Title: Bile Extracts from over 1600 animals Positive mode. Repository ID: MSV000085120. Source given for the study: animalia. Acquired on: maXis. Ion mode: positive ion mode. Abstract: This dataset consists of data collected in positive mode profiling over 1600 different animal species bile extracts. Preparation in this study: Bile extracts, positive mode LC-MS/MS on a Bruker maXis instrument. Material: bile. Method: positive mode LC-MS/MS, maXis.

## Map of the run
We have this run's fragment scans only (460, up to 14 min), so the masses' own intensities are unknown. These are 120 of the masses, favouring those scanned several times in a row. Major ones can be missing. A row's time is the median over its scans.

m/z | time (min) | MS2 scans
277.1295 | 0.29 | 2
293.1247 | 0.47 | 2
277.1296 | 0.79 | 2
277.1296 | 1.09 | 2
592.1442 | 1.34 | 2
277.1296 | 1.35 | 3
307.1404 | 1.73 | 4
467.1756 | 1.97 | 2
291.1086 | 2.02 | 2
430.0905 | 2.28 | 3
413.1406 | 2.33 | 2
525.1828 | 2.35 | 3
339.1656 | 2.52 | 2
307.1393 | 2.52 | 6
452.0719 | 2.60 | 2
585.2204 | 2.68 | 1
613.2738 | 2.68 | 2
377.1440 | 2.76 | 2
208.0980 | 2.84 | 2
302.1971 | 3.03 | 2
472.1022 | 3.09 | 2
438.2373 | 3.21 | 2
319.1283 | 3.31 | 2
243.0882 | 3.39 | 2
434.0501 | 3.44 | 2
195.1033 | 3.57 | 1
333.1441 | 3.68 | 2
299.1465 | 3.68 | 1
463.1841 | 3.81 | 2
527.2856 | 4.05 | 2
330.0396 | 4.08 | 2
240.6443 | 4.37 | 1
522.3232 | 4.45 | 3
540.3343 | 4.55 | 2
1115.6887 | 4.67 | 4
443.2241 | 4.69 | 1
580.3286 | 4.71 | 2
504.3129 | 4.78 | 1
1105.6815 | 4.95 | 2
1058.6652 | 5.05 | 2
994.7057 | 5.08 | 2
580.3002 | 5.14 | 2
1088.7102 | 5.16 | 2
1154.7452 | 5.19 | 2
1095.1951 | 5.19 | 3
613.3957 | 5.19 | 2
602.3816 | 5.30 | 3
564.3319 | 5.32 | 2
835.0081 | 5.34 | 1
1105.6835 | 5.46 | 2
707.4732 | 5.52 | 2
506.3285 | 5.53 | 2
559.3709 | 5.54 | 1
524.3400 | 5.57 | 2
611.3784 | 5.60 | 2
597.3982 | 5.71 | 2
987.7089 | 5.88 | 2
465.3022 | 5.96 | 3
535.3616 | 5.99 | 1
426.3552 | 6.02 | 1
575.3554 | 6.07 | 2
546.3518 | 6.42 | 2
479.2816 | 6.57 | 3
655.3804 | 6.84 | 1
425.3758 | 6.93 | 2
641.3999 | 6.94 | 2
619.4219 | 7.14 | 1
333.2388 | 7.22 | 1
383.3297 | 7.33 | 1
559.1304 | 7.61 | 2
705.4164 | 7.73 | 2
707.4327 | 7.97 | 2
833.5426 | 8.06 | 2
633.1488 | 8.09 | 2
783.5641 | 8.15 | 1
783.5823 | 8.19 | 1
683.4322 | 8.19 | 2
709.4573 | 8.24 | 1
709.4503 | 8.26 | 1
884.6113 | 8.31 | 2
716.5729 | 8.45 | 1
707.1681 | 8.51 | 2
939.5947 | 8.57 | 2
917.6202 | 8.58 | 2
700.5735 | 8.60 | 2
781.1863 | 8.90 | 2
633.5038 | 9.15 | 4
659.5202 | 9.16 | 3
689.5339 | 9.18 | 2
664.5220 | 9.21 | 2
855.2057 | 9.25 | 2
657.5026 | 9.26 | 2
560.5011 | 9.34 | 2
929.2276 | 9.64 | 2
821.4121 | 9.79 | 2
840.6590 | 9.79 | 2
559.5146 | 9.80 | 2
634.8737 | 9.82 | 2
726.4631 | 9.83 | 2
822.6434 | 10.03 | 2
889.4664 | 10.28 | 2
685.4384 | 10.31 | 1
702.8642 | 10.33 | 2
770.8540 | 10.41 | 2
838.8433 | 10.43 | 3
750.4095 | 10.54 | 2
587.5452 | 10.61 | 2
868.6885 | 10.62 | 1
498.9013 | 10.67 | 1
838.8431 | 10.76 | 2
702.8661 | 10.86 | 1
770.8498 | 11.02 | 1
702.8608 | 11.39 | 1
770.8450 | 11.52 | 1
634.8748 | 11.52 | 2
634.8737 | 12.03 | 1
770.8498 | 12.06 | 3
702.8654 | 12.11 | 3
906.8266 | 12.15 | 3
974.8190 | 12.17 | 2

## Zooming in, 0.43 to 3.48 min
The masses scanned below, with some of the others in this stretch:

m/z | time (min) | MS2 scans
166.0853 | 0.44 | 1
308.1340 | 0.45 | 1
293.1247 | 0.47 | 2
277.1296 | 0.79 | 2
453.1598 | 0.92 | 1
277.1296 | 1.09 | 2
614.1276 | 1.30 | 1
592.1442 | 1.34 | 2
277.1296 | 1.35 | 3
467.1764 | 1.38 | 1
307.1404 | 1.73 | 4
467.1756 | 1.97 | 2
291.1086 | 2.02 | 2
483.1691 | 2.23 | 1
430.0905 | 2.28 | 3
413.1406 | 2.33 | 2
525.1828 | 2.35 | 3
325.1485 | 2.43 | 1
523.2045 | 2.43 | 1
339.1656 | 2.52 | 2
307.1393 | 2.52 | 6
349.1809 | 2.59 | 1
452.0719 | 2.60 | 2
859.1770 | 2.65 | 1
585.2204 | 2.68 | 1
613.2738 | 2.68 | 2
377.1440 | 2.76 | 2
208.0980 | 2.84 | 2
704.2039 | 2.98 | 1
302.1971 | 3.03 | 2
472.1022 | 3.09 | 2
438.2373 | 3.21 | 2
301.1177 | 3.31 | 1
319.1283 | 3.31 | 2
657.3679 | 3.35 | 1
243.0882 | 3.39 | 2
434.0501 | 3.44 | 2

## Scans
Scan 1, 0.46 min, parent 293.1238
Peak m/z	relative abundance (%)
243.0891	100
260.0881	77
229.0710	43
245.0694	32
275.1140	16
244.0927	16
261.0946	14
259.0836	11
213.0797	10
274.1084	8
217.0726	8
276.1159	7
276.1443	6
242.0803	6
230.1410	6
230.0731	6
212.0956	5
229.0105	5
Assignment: C13H17N4O4+; most likely C13H16N4O4 as [M+H]+. No structure assigned. (p = 0.80).
Structure candidates for C13H16N4O4 [M+H]+, most likely first:
- 7% COc1cc(C(O)c2cnc(N)nc2N)cc(O)c1OC (in silico)
- 4% COc1cc(C(O)c2cnc(N)nc2N)cc(OC)c1O (in silico)
- 89% something else
Assigned peaks:
- m/z 275.1140 C13H15N4O3+ loss of H2O
- m/z 259.0836 C12H11N4O3+
- m/z 243.0891 C12H11N4O2+
- m/z 229.0710 C11H9N4O2+
- m/z 217.0726 C10H9N4O2+ loss of C3H8O2

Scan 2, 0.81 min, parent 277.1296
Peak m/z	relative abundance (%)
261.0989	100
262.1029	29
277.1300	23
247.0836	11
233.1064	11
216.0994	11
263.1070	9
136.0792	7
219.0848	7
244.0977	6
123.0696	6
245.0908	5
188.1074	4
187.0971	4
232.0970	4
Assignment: C13H17N4O3+; most likely C13H16N4O3 as [M+H]+. No structure assigned. (p = 0.97). Class: Phenols.
Structure candidates for C13H16N4O3 [M+H]+, most likely first:
- 27% 4-Desmethyltrimethoprim, COc1cc(Cc2cnc(N)nc2N)cc(OC)c1O
- 10% 3-Desmethyltrimethoprim, COc1cc(Cc2cnc(N)nc2N)cc(O)c1OC
- 3% 5-[(2,6-diaminopyrimidin-4-yl)methyl]-2,3-dimethoxyphenol, COc1cc(Cc2cc(=N)[nH]c(=N)[nH]2)cc(O)c1OC (in silico)
- 60% something else
Assigned peaks:
- m/z 277.1300 precursor
- m/z 261.0989 C12H13N4O3+ loss of CH4
- m/z 247.0836 C11H11N4O3+ loss of C2H6
- m/z 188.1074 C12H14NO+ loss of CH3N3O2
- m/z 187.0971 C10H11N4+ loss of C3H6O3

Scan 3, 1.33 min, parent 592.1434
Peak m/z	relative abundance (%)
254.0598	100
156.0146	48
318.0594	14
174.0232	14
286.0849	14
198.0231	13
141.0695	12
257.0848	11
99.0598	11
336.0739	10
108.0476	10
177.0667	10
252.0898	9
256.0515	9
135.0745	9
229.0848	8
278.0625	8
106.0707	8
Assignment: Tentative composition C22H30N3O14S+. (p = 0.69). Class: Organooxygen compounds.
Structure candidates for C22H29N3O14S [M+H]+, most likely first:
- 5% Cc1cc(N(C2OC(C(=O)O)C(O)C(OC3OC(CO)C(O)C(O)C3O)C2O)S(=O)(=O)c2ccc(N)cc2)no1 (in silico)
- 5% Cc1cc(N(C2OC(C(=O)O)C(OC3OC(CO)C(O)C(O)C3O)C(O)C2O)S(=O)(=O)c2ccc(N)cc2)no1 (in silico)
- 4% Cc1cc(N(C2OC(C(=O)OC3OC(CO)C(O)C(O)C3O)C(O)C(O)C2O)S(=O)(=O)c2ccc(N)cc2)no1 (in silico)
- 86% something else
Assigned peaks:
- m/z 257.0848 C12H17O4S+
- m/z 252.0898 C9H18NO5S+
- m/z 229.0848 C6H17N2O5S+
- m/z 198.0231 C8H8NO3S+
- m/z 177.0667 C9H9N2O2+
- m/z 174.0232 C6H8NO3S+
- m/z 156.0146 C2H6NO7+
- m/z 141.0695 C11H9+
- m/z 108.0476 C3H10NOS+

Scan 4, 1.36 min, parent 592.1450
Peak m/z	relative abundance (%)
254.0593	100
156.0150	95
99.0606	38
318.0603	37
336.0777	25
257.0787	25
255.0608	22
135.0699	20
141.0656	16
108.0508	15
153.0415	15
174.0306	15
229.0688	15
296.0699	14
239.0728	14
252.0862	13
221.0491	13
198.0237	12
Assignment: Tentative composition C22H30N3O14S+. (p = 0.56).
Assigned peaks:
- m/z 257.0787 C10H13N2O6+
- m/z 221.0491 C8H13O5S+
- m/z 156.0150 C2H6NO7+
- m/z 153.0415 C7H7NO3+•
- m/z 141.0656 C6H9N2O2+

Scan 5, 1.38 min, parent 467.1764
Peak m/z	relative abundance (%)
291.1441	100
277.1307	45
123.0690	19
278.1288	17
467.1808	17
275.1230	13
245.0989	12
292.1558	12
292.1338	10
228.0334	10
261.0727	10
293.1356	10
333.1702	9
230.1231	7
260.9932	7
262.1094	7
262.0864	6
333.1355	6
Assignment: C20H27N4O9+; most likely C20H26N4O9 as [M+H]+. No structure assigned. This scan alone may not settle the call. (p = 0.82).
Assigned peaks:
- m/z 467.1808 precursor
- m/z 293.1356 C11H21N2O7+
- m/z 292.1558 C16H22NO4+
- m/z 292.1338 C19H18NO2+
- m/z 278.1288 C17H16N3O+
- m/z 275.1230 C11H19N2O6+
- m/z 262.1094 C14H16NO4+
- m/z 262.0864 C17H12NO2+
- m/z 261.0727 C9H13N2O7+
- m/z 245.0989 C6H17N2O8+
- m/z 123.0690 C7H9NO+•

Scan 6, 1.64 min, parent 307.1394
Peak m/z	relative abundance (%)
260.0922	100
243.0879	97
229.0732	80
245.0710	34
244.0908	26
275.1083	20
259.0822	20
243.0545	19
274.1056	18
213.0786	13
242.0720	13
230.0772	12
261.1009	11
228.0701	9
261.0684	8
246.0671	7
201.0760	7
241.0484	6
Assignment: Tentative composition C14H19N4O4+.

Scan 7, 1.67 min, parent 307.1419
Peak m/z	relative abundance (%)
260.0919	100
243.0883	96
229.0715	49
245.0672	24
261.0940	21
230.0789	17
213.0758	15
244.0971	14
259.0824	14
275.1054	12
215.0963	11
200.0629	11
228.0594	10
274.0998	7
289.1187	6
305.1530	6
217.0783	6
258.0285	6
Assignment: Tentative composition C14H19N4O4+. (p = 0.67).
Assigned peaks:
- m/z 259.0824 C12H11N4O3+
- m/z 245.0672 C11H9N4O3+
- m/z 243.0883 C12H11N4O2+
- m/z 230.0789 C11H10N4O2+•
- m/z 229.0715 C11H9N4O2+
- m/z 213.0758 C8H11N3O4+•

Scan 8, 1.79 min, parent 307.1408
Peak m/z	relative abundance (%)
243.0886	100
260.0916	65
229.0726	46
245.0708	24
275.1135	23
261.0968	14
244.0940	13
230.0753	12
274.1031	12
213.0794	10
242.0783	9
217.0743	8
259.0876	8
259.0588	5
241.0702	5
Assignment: Tentative composition C14H19N4O4+. (p = 0.67).
Assigned peaks:
- m/z 275.1135 C13H15N4O3+ loss of CH4O
- m/z 243.0886 C12H11N4O2+
- m/z 229.0726 C11H9N4O2+
- m/z 213.0794 C13H11NO2+•

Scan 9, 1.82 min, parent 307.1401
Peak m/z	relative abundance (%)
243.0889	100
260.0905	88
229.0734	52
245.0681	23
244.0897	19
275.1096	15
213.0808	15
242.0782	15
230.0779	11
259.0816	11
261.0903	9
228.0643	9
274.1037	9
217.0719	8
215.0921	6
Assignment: Tentative composition C14H19N4O4+. (p = 0.67).
Assigned peaks:
- m/z 259.0816 C12H11N4O3+
- m/z 245.0681 C11H9N4O3+
- m/z 243.0889 C12H11N4O2+
- m/z 229.0734 C11H9N4O2+
- m/z 217.0719 C10H9N4O2+ loss of C4H10O2
- m/z 215.0921 C11H11N4O+ loss of C3H8O3

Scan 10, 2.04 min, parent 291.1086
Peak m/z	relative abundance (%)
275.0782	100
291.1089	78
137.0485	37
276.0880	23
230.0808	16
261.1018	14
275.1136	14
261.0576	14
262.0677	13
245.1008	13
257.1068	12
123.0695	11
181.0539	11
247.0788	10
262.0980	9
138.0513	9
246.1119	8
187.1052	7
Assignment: C13H15N4O4+; most likely C13H14N4O4 as [M+H]+. No structure assigned. (p = 0.76).
Structure candidates for C13H14N4O4 [M+H]+, most likely first:
- 12% COc1cc(C(=O)c2cnc(N)nc2N)cc(OC)c1O (in silico)
- 5% COc1cc(C(=O)c2cnc(N)nc2N)cc(O)c1OC (in silico)
- 83% something else
Assigned peaks:
- m/z 291.1089 precursor
- m/z 276.0880 C12H12N4O4+•
- m/z 275.0782 C12H11N4O4+ loss of CH4
- m/z 181.0539 C12H7NO+•
- m/z 137.0485 C7H7NO2+•

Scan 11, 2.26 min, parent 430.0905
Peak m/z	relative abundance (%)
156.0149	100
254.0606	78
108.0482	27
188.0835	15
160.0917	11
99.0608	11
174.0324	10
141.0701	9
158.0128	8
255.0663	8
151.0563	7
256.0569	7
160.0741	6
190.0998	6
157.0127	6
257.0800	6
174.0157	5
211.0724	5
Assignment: Tentatively Cc1cc(N(C2OC(C(=O)O)C(O)C(O)C2O)S(=O)(=O)c2ccc(N)cc2)no1 (C16H19N3O9S, [M+H]+). (p = 0.68).
Structure candidates for C16H19N3O9S [M+H]+, most likely first:
- 68% Cc1cc(N(C2OC(C(=O)O)C(O)C(O)C2O)S(=O)(=O)c2ccc(N)cc2)no1
- 4% Cc1cc(N(C(=O)C2OC(O)C(O)C(O)C2O)S(=O)(=O)c2ccc(N)cc2)no1
- 28% something else
Assigned peaks:
- m/z 256.0569 C9H10N3O6+
- m/z 254.0606 C10H12N3O3S+
- m/z 211.0724 C9H11N2O4+
- m/z 174.0324 C5H8N3O2S+
- m/z 174.0157 C4H4N3O5+
- m/z 158.0128 C2H8NO5S+
- m/z 157.0127 C6H5O5+
- m/z 156.0149 C2H6NO7+
- m/z 141.0701 C11H9+
- m/z 108.0482 C3H10NOS+

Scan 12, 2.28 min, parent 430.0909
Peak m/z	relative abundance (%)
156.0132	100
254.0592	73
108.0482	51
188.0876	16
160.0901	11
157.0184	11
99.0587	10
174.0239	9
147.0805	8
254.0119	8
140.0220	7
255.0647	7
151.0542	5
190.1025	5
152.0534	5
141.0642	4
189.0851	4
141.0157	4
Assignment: Tentatively Cc1cc(N(C2OC(C(=O)O)C(O)C(O)C2O)S(=O)(=O)c2ccc(N)cc2)no1 (C16H19N3O9S, [M+H]+). (p = 0.70).
Structure candidates for C16H19N3O9S [M+H]+, most likely first:
- 70% Cc1cc(N(C2OC(C(=O)O)C(O)C(O)C2O)S(=O)(=O)c2ccc(N)cc2)no1
- 4% Cc1cc(N(C(=O)C2OC(O)C(O)C(O)C2O)S(=O)(=O)c2ccc(N)cc2)no1
- 26% something else
Assigned peaks:
- m/z 254.0592 C10H12N3O3S+
- m/z 254.0119 C10H8NO5S+
- m/z 174.0239 C2H8NO8+
- m/z 160.0901 C6H14N3S+
- m/z 156.0132 C2H6NO7+
- m/z 152.0534 C8H10NS+
- m/z 147.0805 C10H11O+
- m/z 108.0482 C3H10NOS+

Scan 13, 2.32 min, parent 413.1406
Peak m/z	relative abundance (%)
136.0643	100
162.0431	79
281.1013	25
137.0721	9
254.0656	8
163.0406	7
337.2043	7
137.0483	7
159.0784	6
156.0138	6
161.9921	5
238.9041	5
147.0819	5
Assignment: Likely N6-Threonylcarbamoyladenosine, CC(O)C(NC(=O)Nc1ncnc2c1ncn2C1OC(CO)C(O)C1O)C(=O)O (C15H20N6O8, [M+H]+). (p = 0.73). Class: Purine nucleosides.
Structure candidates for C15H20N6O8 [M+H]+, most likely first:
- 73% N6-Threonylcarbamoyladenosine, CC(O)C(NC(=O)Nc1ncnc2c1ncn2C1OC(CO)C(O)C1O)C(=O)O
- 27% something else
Assigned peaks:
- m/z 254.0656 C11H12NO6+
- m/z 162.0431 C8H6N2O2+•
- m/z 156.0138 C2H6NO7+
- m/z 147.0819 C10H11O+
- m/z 137.0721 C7H9N2O+
- m/z 136.0643 C7H8N2O+•

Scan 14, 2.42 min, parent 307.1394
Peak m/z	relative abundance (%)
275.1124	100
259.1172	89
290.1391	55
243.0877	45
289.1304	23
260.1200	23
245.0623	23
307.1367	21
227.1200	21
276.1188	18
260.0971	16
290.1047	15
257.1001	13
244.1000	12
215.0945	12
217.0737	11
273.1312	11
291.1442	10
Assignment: The ion is C14H19N4O4+. This scan alone may not settle the call.

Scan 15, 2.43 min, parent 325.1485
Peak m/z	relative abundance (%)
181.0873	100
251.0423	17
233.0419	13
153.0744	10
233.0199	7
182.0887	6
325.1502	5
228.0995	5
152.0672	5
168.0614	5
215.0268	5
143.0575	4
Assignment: Tentative composition C14H21N4O5+. This scan alone may not settle the call. (p = 0.72).
Assigned peaks:
- m/z 325.1502 precursor
- m/z 228.0995 C9H14N3O4+ loss of C5H7NO
- m/z 181.0873 C10H13O3+
- m/z 168.0614 C3H10N3O5+
- m/z 152.0672 C3H10N3O4+
- m/z 143.0575 C4H7N4O2+

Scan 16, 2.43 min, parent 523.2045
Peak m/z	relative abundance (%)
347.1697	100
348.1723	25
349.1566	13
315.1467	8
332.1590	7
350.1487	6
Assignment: Tentative formulas, best first: C26H32N2NaO8+, score 0.27. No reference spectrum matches.

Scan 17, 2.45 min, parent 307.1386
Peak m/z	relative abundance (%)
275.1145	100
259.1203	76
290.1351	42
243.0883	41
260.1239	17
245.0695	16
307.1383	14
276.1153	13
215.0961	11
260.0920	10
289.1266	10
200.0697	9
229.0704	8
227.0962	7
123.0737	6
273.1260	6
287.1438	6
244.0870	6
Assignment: C14H19N4O4+; most likely C14H18N4O4 as [M+H]+. No structure assigned. (p = 0.90). Class: Phenol ethers.
Assigned peaks:
- m/z 307.1383 precursor
- m/z 275.1145 C13H15N4O3+ loss of CH4O
- m/z 259.1203 C13H15N4O2+ loss of CH4O2
- m/z 245.0695 C13H11NO4+•
- m/z 243.0883 C12H11N4O2+
- m/z 215.0961 C13H13NO2+•

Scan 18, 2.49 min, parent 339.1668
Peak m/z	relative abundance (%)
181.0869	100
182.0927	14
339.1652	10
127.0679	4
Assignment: Tentative composition C15H23N4O5+. (p = 0.58).
Assigned peaks:
- m/z 339.1652 precursor
- m/z 181.0869 C10H13O3+

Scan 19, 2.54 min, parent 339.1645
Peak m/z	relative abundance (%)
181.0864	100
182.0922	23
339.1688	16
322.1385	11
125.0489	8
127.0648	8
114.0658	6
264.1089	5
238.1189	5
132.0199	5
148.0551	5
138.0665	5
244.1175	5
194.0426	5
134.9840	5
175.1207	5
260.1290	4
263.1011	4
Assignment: Tentative composition C15H23N4O5+. (p = 0.58).
Assigned peaks:
- m/z 339.1688 precursor
- m/z 322.1385 C15H20N3O5+ loss of NH3
- m/z 244.1175 C11H18NO5+ loss of C4H5N3
- m/z 238.1189 C11H16N3O3+
- m/z 181.0864 C10H13O3+
- m/z 138.0665 C6H8N3O+
- m/z 114.0658 C4H8N3O+

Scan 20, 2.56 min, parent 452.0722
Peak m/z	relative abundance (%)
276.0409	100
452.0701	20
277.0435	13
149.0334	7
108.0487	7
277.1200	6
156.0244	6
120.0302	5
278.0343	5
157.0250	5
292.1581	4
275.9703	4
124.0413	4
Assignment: Tentatively Cc1cc(N(C2OC(C(=O)O)C(O)C(O)C2O)S(=O)(=O)c2ccc(N)cc2)no1 (C16H19N3O9S, [M+Na]+). This scan alone may not settle the call. (p = 0.64).
Structure candidates for C16H19N3O9S [M+Na]+, most likely first:
- 64% Cc1cc(N(C2OC(C(=O)O)C(O)C(O)C2O)S(=O)(=O)c2ccc(N)cc2)no1
- 36% something else
Assigned peaks:
- m/z 452.0701 precursor
- m/z 278.0343 C9H12NO7S+
- m/z 277.1200 C14H17N2O4+
- m/z 157.0250 C5H5N2O4+
- m/z 149.0334 C5H6N2NaO2+
- m/z 120.0302 C3H6NO4+
- m/z 108.0487 C3H10NOS+

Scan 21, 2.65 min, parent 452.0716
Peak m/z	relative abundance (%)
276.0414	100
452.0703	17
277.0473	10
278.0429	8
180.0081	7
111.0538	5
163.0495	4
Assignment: Tentatively Cc1cc(N(C2OC(C(=O)O)C(O)C(O)C2O)S(=O)(=O)c2ccc(N)cc2)no1 (C16H19N3O9S, [M+Na]+). (p = 0.69).
Structure candidates for C16H19N3O9S [M+Na]+, most likely first:
- 69% Cc1cc(N(C2OC(C(=O)O)C(O)C(O)C2O)S(=O)(=O)c2ccc(N)cc2)no1
- 31% something else
Assigned peaks:
- m/z 452.0703 precursor
- m/z 163.0495 C8H7N2O2+
- m/z 111.0538 C3H8N2NaO+

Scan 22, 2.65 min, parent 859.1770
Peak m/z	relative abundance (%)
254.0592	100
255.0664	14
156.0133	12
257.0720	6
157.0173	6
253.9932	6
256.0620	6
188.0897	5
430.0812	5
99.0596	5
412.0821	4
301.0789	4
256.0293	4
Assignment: Tentatively Cc1cc(N(C2OC(C(=O)O)C(O)C(O)C2O)S(=O)(=O)c2ccc(N)cc2)no1 (C16H19N3O9S, [2M+H]+). This ion alone may not settle the call. (p = 0.57).
Assigned peaks:
- m/z 156.0133 C2H6NO7+

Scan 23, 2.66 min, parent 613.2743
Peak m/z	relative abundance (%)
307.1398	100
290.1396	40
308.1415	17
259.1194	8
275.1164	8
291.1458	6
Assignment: C28H37N8O8+; most likely C14H18N4O4 as [2M+H]+. No structure assigned. This ion alone may not settle the call. (p = 0.82)

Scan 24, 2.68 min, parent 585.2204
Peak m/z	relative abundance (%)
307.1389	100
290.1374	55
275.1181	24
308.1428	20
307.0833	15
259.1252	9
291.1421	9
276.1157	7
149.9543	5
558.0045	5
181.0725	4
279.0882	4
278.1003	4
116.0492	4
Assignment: Tentative formulas, best first: C31H34N2NaO8+, score 0.09. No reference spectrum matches.

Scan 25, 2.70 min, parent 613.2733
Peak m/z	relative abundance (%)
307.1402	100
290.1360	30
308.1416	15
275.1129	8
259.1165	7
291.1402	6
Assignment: C28H37N8O8+; most likely C14H18N4O4 as [2M+H]+. No structure assigned. (p = 0.86) Class: Phenol ethers. This ion alone may not settle the call.

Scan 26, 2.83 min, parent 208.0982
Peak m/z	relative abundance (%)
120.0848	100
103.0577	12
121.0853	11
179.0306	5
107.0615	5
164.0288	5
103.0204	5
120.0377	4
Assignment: Tentative composition C11H14NO3+. This scan alone may not settle the call. Much of the strong signal is not assigned to this ion.

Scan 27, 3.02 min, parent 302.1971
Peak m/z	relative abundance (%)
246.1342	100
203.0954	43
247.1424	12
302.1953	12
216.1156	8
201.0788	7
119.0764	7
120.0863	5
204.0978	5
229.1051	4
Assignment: Tentatively 2-butan-2-yl-4-(4-piperazin-1-ylphenyl)-1,2,4-triazol-3-one, CCC(C)n1ncn(-c2ccc(N3CCNCC3)cc2)c1=O (C16H23N5O, [M+H]+). This scan alone may not settle the call. (p = 0.62).
Structure candidates for C16H23N5O [M+H]+, most likely first:
- 62% 2-butan-2-yl-4-(4-piperazin-1-ylphenyl)-1,2,4-triazol-3-one, CCC(C)n1ncn(-c2ccc(N3CCNCC3)cc2)c1=O
- 38% something else
Assigned peaks:
- m/z 302.1953 precursor
- m/z 247.1424 C12H17N5O+•
- m/z 246.1342 C12H16N5O+ loss of C4H8
- m/z 201.0788 C10H9N4O+

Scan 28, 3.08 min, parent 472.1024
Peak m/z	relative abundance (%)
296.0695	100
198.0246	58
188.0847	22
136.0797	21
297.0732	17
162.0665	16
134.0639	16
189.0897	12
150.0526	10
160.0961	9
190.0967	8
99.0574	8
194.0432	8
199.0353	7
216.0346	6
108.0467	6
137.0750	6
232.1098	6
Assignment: C18H22N3O10S+; most likely C18H21N3O10S as [M+H]+. No structure assigned. (p = 0.88).
Structure candidates for C18H21N3O10S [M+H]+, most likely first:
- 18% CC(=O)Nc1ccc(S(=O)(=O)N(c2cc(C)on2)C2OC(C(=O)O)C(O)C(O)C2O)cc1 (in silico)
- 3% CC(=O)Nc1ccc(S(=O)(=O)Nc2cc(CC3OC(C(=O)O)C(O)C(O)C3O)on2)cc1 (in silico)
- 79% something else
Assigned peaks:
- m/z 296.0695 C12H14N3O4S+
- m/z 199.0353 C7H7N2O5+
- m/z 198.0246 C4H8NO8+
- m/z 190.0967 C10H12N3O+
- m/z 189.0897 C10H11N3O+•
- m/z 188.0847 C7H14N3OS+
- m/z 162.0665 C8H8N3O+
- m/z 160.0961 C7H14NO3+
- m/z 137.0750 C4H13N2OS+
- m/z 136.0797 C5H14NOS+
- m/z 134.0639 C5H12NOS+

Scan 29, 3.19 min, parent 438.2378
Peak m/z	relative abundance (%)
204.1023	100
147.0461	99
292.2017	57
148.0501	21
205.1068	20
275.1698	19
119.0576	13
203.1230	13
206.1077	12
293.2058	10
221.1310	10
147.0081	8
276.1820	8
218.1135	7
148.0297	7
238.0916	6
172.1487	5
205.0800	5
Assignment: Tentative composition C25H32N3O4+. This scan alone may not settle the call.

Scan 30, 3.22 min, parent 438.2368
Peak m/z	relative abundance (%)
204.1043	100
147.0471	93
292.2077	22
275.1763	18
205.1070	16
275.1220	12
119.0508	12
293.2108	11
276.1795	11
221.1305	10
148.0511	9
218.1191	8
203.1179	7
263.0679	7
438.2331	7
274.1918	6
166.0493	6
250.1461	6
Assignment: Likely Dicoumaroyl Spermidine, O=C(C=Cc1ccc(O)cc1)NCCCCNCCCNC(=O)C=Cc1ccc(O)cc1 (C25H31N3O4, [M+H]+). Much of the strong signal is not assigned to this ion.

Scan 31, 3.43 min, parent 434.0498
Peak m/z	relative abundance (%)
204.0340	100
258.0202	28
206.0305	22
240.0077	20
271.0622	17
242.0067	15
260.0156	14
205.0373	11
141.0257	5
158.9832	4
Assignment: Neutral losses: C6H8O6 to 258.0202. Tentative formulas, best first: C14H16N3O11S+, score 0.09. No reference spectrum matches.

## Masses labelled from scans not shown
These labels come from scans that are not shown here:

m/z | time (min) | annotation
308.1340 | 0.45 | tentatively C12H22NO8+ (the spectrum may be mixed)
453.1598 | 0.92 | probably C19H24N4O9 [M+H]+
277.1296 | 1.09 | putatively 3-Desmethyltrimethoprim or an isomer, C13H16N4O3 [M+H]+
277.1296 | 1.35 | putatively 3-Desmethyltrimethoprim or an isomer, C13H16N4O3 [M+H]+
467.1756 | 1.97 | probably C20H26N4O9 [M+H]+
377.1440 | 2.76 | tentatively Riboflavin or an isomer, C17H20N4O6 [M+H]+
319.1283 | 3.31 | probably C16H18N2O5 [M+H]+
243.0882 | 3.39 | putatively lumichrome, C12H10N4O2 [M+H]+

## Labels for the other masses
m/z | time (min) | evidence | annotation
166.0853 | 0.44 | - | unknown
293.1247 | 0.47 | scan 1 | probably C13H16N4O4 [M+H]+
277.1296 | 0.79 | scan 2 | probably C13H16N4O3 [M+H]+
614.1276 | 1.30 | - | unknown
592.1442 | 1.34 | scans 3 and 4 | tentatively C22H30N3O14S+
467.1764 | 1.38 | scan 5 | probably C20H26N4O9 [M+H]+
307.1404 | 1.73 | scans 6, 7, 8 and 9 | tentatively C14H19N4O4+
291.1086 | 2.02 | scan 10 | probably C13H14N4O4 [M+H]+
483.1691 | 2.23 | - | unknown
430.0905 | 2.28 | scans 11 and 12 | tentatively Cc1cc(N(C2OC(C(=O)O)C(O)C(O)C2O)S(=O)(=O)c2ccc(N)cc2)no1, C16H19N3O9S [M+H]+
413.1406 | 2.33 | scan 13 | likely N6-Threonylcarbamoyladenosine, C15H20N6O8 [M+H]+
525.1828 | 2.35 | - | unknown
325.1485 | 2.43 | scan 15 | tentatively C14H21N4O5+
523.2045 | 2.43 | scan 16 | unknown
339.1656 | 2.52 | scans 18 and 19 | tentatively C15H23N4O5+
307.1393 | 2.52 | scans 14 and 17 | probably C14H18N4O4 [M+H]+
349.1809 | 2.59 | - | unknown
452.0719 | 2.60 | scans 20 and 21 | tentatively Cc1cc(N(C2OC(C(=O)O)C(O)C(O)C2O)S(=O)(=O)c2ccc(N)cc2)no1, C16H19N3O9S [M+Na]+
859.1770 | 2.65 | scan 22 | tentatively Cc1cc(N(C2OC(C(=O)O)C(O)C(O)C2O)S(=O)(=O)c2ccc(N)cc2)no1, C16H19N3O9S [2M+H]+
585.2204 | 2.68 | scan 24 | unknown
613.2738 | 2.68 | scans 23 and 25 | probably C14H18N4O4 [2M+H]+
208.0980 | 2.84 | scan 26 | tentatively C11H14NO3+ (the spectrum may be mixed)
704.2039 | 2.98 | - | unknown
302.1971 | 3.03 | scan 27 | tentatively 2-butan-2-yl-4-(4-piperazin-1-ylphenyl)-1,2,4-triazol-3-one, C16H23N5O [M+H]+
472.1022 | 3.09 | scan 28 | probably C18H21N3O10S [M+H]+
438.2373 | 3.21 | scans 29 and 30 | likely Dicoumaroyl Spermidine, C25H31N3O4 [M+H]+ (the spectrum may be mixed)
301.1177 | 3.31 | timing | probably [M+H-H2O]+ of the molecule that gives 319.1283 (C16H18N2O5)
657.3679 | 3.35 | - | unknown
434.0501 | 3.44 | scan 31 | unknown

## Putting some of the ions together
- At 3.31 min, 2 masses probably come from one molecule, C16H18N2O5: 319.1283 [M+H]+ and 301.1177 [M+H-H2O]+.